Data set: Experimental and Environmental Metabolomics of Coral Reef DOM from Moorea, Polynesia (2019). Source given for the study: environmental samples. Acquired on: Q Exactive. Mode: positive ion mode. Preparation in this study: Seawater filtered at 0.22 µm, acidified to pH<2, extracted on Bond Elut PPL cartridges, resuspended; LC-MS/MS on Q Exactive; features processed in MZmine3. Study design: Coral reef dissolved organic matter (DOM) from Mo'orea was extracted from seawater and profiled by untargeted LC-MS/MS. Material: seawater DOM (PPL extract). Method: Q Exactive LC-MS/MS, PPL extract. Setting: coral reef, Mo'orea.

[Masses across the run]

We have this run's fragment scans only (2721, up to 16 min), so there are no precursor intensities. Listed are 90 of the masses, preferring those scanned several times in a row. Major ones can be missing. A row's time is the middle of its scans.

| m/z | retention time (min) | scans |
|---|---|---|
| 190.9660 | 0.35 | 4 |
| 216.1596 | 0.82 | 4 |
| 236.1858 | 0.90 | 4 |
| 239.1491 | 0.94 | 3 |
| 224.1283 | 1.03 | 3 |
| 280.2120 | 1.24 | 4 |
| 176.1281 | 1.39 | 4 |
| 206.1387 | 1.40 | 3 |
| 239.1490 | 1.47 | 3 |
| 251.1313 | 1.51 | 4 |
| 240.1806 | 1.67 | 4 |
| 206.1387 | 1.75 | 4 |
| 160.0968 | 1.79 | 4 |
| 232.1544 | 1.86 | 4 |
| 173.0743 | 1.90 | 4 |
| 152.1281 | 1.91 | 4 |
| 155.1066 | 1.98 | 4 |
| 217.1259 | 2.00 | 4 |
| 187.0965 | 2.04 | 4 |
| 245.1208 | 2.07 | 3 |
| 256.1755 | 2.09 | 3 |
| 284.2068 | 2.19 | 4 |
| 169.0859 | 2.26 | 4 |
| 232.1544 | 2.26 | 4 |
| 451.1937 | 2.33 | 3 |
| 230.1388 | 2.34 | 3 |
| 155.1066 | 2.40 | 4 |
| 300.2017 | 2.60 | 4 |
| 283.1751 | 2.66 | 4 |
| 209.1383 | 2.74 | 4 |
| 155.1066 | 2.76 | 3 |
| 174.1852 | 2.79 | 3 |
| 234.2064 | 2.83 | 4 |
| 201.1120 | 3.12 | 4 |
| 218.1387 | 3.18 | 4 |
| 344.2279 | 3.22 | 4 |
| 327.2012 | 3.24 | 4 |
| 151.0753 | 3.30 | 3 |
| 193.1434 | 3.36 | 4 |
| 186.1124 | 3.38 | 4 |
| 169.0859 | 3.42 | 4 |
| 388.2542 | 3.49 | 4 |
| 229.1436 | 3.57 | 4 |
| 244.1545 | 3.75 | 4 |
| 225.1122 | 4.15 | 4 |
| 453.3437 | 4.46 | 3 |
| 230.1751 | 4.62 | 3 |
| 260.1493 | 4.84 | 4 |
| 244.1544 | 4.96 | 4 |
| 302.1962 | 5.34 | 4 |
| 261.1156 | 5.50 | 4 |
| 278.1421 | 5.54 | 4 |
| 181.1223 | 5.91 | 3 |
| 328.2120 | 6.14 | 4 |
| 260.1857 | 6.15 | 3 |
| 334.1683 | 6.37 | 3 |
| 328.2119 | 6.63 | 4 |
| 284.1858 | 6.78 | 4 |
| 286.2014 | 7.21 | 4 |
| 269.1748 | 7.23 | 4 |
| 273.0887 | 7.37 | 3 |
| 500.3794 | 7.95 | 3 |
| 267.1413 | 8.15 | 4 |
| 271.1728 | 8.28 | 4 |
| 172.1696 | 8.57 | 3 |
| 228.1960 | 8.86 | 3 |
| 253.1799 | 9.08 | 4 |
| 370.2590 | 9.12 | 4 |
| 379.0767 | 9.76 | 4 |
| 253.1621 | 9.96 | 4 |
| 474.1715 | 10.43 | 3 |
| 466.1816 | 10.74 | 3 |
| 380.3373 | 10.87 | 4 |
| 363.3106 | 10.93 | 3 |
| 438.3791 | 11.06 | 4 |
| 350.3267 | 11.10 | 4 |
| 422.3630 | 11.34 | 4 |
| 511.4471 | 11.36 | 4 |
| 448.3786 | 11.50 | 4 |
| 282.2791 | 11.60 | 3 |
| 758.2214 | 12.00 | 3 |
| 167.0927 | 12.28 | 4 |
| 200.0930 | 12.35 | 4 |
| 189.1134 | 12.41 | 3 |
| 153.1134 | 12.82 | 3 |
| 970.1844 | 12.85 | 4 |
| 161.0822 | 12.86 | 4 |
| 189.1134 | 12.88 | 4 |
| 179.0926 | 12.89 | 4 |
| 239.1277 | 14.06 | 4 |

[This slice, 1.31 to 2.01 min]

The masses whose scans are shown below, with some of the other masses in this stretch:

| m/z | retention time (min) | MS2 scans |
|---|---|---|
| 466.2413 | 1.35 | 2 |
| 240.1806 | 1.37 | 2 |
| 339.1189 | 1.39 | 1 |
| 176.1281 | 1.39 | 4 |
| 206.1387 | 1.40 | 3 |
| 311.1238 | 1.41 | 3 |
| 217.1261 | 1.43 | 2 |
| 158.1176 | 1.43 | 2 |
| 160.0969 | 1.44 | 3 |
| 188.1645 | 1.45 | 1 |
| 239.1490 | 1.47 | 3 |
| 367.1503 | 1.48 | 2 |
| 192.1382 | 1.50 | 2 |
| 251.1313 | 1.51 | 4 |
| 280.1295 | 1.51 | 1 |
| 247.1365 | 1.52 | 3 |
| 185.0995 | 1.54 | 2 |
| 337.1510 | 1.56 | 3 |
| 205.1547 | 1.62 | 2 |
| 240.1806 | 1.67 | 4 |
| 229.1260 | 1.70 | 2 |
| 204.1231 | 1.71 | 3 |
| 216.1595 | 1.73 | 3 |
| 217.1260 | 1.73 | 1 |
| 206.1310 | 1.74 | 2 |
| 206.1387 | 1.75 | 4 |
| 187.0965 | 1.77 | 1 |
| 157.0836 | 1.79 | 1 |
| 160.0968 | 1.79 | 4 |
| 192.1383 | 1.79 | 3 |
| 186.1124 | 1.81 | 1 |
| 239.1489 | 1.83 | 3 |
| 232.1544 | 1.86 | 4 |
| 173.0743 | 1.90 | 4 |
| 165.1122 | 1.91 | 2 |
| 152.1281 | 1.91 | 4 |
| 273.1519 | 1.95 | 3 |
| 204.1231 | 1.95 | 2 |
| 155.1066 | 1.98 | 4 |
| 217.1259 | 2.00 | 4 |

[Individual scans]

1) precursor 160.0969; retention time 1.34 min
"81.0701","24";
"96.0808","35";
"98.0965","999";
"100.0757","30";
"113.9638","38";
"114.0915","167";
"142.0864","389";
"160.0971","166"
C7H14NO3+; most likely C7H13NO3 as [M+H]+. No structure assigned. Confidence 0.93.
Peak assignments: 160.0971 C7H14NO3+ precursor; 142.0864 C7H12NO2+; 114.0915 C6H12NO+; 98.0965 C6H12N+
Candidates for C7H13NO3 [M+H]+, with the chance of each: 7-amino-3-oxoheptanoic acid, NCCCCC(=O)CC(=O)O 0.10; none of these 0.90

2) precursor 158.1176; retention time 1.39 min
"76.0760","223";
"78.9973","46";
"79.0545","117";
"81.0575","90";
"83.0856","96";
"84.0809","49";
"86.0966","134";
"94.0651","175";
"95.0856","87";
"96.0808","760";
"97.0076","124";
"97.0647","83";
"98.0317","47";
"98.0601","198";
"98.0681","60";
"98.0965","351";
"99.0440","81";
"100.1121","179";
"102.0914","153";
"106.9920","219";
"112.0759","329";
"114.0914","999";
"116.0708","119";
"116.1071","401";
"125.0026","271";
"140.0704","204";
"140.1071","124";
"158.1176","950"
Ion formula C8H16NO2+; adduct and structure open. Confidence 1.00.
Peak assignments: 158.1176 C8H16NO2+ precursor; 140.1071 C8H14NO+; 116.1071 C6H14NO+; 116.0708 C5H10NO2+; 114.0914 C6H12NO+; 112.0759 C6H10NO+; 102.0914 C5H12NO+; 100.1121 C6H14N+; 99.0440 C5H7O2+; 98.0965 C6H12N+; 98.0601 C5H8NO+; 97.0647 C6H9O+; 96.0808 C6H10N+; 95.0856 C7H11+; 94.0651 C6H8N+; 86.0966 C5H12N+; 84.0809 C5H10N+; 83.0856 C6H11+; 79.0545 C6H7+; 76.0760 C3H10NO+

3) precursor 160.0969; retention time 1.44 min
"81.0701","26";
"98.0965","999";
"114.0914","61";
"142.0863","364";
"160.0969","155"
C7H14NO3+; most likely C7H13NO3 as [M+H]+. No structure assigned. Confidence 0.93.
Peak assignments: 160.0969 C7H14NO3+ precursor; 142.0863 C7H12NO2+; 114.0914 C6H12NO+; 98.0965 C6H12N+
Candidates for C7H13NO3 [M+H]+, with the chance of each: 7-amino-3-oxoheptanoic acid, NCCCCC(=O)CC(=O)O 0.10; none of these 0.90

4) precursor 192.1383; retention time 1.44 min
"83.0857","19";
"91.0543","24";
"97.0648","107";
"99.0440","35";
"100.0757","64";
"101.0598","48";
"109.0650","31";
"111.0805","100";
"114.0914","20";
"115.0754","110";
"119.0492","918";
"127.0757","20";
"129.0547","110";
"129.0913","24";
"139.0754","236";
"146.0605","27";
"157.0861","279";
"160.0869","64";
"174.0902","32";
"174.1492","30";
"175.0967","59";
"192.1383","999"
Ion formula C12H18NO+; adduct and structure open. Confidence 1.00.
Peak assignments: 192.1383 C12H18NO+ precursor; 119.0492 C8H7O+; 111.0805 C7H11O+; 100.0757 C5H10NO+; 97.0648 C6H9O+

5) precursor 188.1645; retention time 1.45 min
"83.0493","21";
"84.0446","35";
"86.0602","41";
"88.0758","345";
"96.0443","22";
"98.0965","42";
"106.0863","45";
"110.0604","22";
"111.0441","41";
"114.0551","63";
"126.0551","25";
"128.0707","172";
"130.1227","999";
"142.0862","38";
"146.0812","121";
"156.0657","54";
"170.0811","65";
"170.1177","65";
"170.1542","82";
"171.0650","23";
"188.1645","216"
C10H22NO2+; most likely C10H21NO2 as [M+H]+. No structure assigned. Confidence 0.95.
Peak assignments: 188.1645 C10H22NO2+ precursor; 170.1542 C10H20NO+; 130.1227 C7H16NO+; 106.0863 C4H12NO2+; 98.0965 C6H12N+; 88.0758 C4H10NO+; 86.0602 C4H8NO+

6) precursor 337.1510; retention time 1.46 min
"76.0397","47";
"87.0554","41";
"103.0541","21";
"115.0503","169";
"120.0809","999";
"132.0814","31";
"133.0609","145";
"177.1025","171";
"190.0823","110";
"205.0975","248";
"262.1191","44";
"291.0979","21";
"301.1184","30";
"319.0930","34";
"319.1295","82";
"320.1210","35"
C15H21N4O5+; most likely C15H20N4O5 as [M+H]+. No structure assigned. Confidence 1.00.
Peak assignments: 262.1191 C13H16N3O3+; 205.0975 C11H13N2O2+; 190.0823 C6H12N3O4+; 177.1025 C10H13N2O+; 133.0609 C4H9N2O3+; 120.0809 C8H10N+; 115.0503 C4H7N2O2+; 87.0554 C3H7N2O+; 76.0397 C2H6NO2+
Candidates for C15H20N4O5 [M+H]+, with the chance of each: NC(Cc1ccccc1)C(=O)NCC(=O)NCC(=O)NCC(=O)O (in silico) 0.21; none of these 0.79

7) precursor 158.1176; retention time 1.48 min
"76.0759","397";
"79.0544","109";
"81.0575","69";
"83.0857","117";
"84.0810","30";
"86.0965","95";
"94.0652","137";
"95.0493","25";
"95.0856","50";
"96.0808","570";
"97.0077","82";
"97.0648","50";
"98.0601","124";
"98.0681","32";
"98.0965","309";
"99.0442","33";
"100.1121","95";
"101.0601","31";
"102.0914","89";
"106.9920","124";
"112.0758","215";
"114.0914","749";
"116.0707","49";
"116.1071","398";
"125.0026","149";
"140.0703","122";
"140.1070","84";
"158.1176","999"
Ion formula C8H16NO2+; adduct and structure open. Confidence 0.99.
Peak assignments: 158.1176 C8H16NO2+ precursor; 140.1070 C8H14NO+; 116.1071 C6H14NO+; 116.0707 C5H10NO2+; 114.0914 C6H12NO+; 112.0758 C6H10NO+; 102.0914 C5H12NO+; 101.0601 C5H9O2+; 100.1121 C6H14N+; 99.0442 C5H7O2+; 98.0965 C6H12N+; 98.0601 C5H8NO+; 97.0648 C6H9O+; 96.0808 C6H10N+; 95.0856 C7H11+; 94.0652 C6H8N+; 86.0965 C5H12N+; 83.0857 C6H11+; 79.0544 C6H7+; 76.0759 C3H10NO+

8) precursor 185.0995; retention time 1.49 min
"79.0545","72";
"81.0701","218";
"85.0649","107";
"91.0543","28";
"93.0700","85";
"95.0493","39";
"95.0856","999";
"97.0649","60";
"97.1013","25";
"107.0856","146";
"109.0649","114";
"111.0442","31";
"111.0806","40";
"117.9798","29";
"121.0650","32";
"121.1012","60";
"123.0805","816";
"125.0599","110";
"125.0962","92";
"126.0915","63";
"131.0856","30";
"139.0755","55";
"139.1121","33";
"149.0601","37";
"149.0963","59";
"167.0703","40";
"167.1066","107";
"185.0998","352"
Ion formula C10H17OS+; adduct and structure open. Confidence 1.00.
Peak assignments: 185.0998 C10H17OS+ precursor; 149.0963 C10H13O+; 125.0962 C8H13O+; 109.0649 C7H9O+; 107.0856 C8H11+; 97.0649 C6H9O+; 95.0856 C7H11+; 93.0700 C7H9+; 85.0649 C5H9O+; 81.0701 C6H9+; 79.0545 C6H7+

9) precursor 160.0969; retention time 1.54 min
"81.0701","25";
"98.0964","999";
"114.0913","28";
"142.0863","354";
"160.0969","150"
Ion formula C7H14NO3+; adduct and structure open. Confidence 1.00.
Peak assignments: 160.0969 C7H14NO3+ precursor; 142.0863 C7H12NO2+; 98.0964 C6H12N+

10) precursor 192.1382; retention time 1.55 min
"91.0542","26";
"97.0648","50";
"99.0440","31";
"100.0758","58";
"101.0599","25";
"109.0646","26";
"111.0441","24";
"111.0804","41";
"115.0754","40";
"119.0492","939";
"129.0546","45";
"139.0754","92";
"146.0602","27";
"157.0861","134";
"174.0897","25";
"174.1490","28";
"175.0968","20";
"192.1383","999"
Ion formula C12H18NO+; adduct and structure open. Confidence 1.00. Likely class: Benzene and substituted derivatives.
Peak assignments: 192.1383 C12H18NO+ precursor; 119.0492 C8H7O+; 111.0804 C7H11O+; 100.0758 C5H10NO+; 97.0648 C6H9O+

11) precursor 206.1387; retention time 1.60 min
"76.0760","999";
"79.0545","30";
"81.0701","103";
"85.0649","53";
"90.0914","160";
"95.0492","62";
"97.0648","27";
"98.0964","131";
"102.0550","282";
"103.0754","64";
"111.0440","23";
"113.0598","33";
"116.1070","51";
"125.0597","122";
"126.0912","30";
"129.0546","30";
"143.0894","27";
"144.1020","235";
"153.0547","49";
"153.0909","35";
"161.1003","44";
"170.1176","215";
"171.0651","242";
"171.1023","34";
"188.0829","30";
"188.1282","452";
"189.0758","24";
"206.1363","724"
Tentative: Dexpanthenol (C9H19NO4, [M+H]+), OCCCNC(=O)C(O)C(C)(C)CO, or a close isomer.
Peak assignments: 206.1363 C9H20NO4+ precursor; 188.1282 C9H18NO3+; 170.1176 C9H16NO2+; 113.0598 C6H9O2+; 103.0754 C5H11O2+; 102.0550 C4H8NO2+; 95.0492 C6H7O+; 85.0649 C5H9O+; 76.0760 C3H10NO+

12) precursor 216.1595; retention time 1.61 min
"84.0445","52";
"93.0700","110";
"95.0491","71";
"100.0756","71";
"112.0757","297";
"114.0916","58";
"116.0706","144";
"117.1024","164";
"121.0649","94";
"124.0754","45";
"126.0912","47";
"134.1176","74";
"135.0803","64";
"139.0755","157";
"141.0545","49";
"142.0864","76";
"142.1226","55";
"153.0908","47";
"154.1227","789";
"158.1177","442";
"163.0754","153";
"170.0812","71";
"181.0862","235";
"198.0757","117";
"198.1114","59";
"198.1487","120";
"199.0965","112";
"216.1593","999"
Ion formula C11H22NO3+; adduct and structure open. Confidence 1.00.
Peak assignments: 216.1593 C11H22NO3+ precursor; 198.1487 C11H20NO2+; 158.1177 C8H16NO2+; 154.1227 C9H16NO+; 153.0908 C9H13O2+; 142.1226 C8H16NO+; 142.0864 C7H12NO2+; 139.0755 C8H11O2+; 135.0803 C9H11O+; 134.1176 C6H16NO2+; 126.0912 C7H12NO+; 121.0649 C8H9O+; 116.0706 C5H10NO2+; 114.0916 C6H12NO+; 112.0757 C6H10NO+; 100.0756 C5H10NO+; 95.0491 C6H7O+; 93.0700 C7H9+; 84.0445 C4H6NO+

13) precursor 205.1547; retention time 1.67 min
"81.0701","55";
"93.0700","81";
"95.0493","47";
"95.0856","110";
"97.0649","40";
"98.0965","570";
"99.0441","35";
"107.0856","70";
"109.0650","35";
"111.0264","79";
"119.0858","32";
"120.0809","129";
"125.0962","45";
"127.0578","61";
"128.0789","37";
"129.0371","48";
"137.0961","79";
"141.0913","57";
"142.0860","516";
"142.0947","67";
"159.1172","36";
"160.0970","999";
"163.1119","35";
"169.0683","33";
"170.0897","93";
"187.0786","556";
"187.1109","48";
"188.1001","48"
Ion formula C9H21N2O3+; adduct and structure open. Confidence 1.00.
Peak assignments: 160.0970 C7H14NO3+; 142.0860 C7H12NO2+; 141.0913 C8H13O2+; 125.0962 C8H13O+; 120.0809 C8H10N+; 107.0856 C8H11+; 98.0965 C6H12N+; 95.0856 C7H11+; 95.0493 C6H7O+; 93.0700 C7H9+; 81.0701 C6H9+

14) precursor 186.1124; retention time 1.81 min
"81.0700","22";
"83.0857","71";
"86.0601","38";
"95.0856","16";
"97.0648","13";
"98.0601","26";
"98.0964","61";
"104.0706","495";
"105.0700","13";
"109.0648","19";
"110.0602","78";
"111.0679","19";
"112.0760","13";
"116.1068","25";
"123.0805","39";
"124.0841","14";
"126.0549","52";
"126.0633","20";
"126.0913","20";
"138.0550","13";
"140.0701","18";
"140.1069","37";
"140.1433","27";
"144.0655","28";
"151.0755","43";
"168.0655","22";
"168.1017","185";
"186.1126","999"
Ion formula C9H16NO3+; adduct and structure open. Confidence 1.00.
Peak assignments: 186.1126 C9H16NO3+ precursor; 168.1017 C9H14NO2+; 151.0755 C9H11O2+; 144.0655 C6H10NO3+; 140.1069 C8H14NO+; 126.0913 C7H12NO+; 126.0549 C6H8NO2+; 116.1068 C6H14NO+; 110.0602 C6H8NO+; 104.0706 C4H10NO2+; 98.0964 C6H12N+; 98.0601 C5H8NO+; 86.0601 C4H8NO+; 83.0857 C6H11+; 81.0700 C6H9+

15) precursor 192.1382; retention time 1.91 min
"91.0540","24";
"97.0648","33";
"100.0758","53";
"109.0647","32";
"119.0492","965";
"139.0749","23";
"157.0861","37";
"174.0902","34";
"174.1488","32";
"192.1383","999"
Ion formula C12H18NO+; adduct and structure open. Confidence 1.00.
Peak assignments: 192.1383 C12H18NO+ precursor; 119.0492 C8H7O+; 100.0758 C5H10NO+

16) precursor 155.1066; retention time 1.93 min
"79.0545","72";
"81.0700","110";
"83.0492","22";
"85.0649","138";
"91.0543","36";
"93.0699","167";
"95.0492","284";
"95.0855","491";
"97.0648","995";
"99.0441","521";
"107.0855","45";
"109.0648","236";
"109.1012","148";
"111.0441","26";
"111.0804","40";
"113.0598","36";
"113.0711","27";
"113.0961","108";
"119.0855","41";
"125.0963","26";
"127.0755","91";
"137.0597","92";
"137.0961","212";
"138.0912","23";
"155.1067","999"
Ion formula C9H15O2+; adduct and structure open. Confidence 1.00.
Peak assignments: 155.1067 C9H15O2+ precursor; 137.0961 C9H13O+; 127.0755 C7H11O2+; 119.0855 C9H11+; 113.0961 C7H13O+; 111.0804 C7H11O+; 109.1012 C8H13+; 109.0648 C7H9O+; 107.0855 C8H11+; 99.0441 C5H7O2+; 97.0648 C6H9O+; 95.0855 C7H11+; 95.0492 C6H7O+; 93.0699 C7H9+; 85.0649 C5H9O+; 81.0700 C6H9+; 79.0545 C6H7+

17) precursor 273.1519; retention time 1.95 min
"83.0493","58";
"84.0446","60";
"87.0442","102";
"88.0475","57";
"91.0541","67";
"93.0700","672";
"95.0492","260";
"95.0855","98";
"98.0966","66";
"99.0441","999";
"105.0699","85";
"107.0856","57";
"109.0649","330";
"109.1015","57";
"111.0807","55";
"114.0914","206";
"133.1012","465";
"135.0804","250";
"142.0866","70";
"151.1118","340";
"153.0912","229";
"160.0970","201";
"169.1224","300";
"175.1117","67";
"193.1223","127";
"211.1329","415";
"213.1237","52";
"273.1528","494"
Tentative composition C14H25O3S+. Confidence 0.76.
Peak assignments: 273.1528 C14H25O3S+ precursor; 211.1329 C12H19O3+; 193.1223 C12H17O2+; 175.1117 C12H15O+; 169.1224 C10H17O2+; 153.0912 C9H13O2+; 151.1118 C10H15O+; 135.0804 C9H11O+; 111.0807 C7H11O+; 109.1015 C8H13+; 109.0649 C7H9O+; 107.0856 C8H11+; 105.0699 C8H9+; 99.0441 C5H7O2+; 95.0855 C7H11+; 95.0492 C6H7O+; 93.0700 C7H9+; 91.0541 C7H7+; 87.0442 C4H7O2+; 83.0493 C5H7O+

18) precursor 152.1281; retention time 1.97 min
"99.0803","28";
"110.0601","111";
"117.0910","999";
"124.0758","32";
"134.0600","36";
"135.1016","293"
C6H18NO3+; most likely C6H14O3 as [M+NH4]+. No structure assigned. Confidence 0.99.
Peak assignments: 135.1016 C6H15O3+; 117.0910 C6H13O2+
Candidates for C6H14O3 [M+NH4]+, with the chance of each: Trimethylolpropane, CCC(CO)(CO)CO 0.25; 1,1'-oxydi-2-propanol, CC(O)COCC(C)O 0.13; 3-(3-hydroxypropoxy)propan-1-ol, OCCCOCCCO 0.03; none of these 0.59

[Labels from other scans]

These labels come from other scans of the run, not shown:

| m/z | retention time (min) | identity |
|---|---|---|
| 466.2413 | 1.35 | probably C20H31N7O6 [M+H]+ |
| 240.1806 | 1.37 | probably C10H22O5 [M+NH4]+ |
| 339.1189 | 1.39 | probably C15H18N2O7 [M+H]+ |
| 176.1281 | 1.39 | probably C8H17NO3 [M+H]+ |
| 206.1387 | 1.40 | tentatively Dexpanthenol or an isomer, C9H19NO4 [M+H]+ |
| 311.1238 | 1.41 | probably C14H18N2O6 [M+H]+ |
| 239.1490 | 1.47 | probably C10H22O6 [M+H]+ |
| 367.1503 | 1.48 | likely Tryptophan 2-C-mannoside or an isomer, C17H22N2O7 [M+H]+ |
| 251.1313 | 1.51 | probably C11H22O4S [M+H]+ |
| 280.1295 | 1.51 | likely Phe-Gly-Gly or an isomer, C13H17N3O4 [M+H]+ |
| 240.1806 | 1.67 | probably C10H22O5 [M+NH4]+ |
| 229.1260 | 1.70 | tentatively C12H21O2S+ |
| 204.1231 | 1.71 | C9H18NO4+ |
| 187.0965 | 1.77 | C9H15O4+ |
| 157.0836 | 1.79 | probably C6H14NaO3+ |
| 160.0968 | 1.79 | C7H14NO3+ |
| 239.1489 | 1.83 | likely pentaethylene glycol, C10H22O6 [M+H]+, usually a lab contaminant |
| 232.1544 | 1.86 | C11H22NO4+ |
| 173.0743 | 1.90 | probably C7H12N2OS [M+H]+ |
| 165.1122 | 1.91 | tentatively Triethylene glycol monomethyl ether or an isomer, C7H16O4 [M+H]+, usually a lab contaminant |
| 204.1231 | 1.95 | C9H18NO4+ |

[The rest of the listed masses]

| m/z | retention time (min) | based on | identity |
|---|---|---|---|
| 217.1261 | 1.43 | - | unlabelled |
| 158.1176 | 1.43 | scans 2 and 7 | C8H16NO2+ |
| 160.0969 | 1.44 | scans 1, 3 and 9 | probably C7H13NO3 [M+H]+ |
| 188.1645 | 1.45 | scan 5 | probably C10H21NO2 [M+H]+ |
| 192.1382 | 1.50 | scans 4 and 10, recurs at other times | C12H18NO+ (perhaps background, or a peak's tail) |
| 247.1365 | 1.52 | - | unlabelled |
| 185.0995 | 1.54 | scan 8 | C10H17OS+ |
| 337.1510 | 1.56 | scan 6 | probably C15H20N4O5 [M+H]+ |
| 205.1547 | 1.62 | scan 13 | C9H21N2O3+ |
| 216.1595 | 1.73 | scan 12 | C11H22NO3+ |
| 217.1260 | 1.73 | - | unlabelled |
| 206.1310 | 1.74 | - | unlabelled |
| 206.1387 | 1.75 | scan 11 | tentatively Dexpanthenol or an isomer, C9H19NO4 [M+H]+ |
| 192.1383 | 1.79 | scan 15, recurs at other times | C12H18NO+ (perhaps background, or a peak's tail) |
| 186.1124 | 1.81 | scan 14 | C9H16NO3+ |
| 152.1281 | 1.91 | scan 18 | probably C6H14O3 [M+NH4]+ |
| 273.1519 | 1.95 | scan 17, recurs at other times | tentatively C14H25O3S+ (perhaps background, or a peak's tail) |
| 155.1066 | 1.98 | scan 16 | C9H15O2+ |
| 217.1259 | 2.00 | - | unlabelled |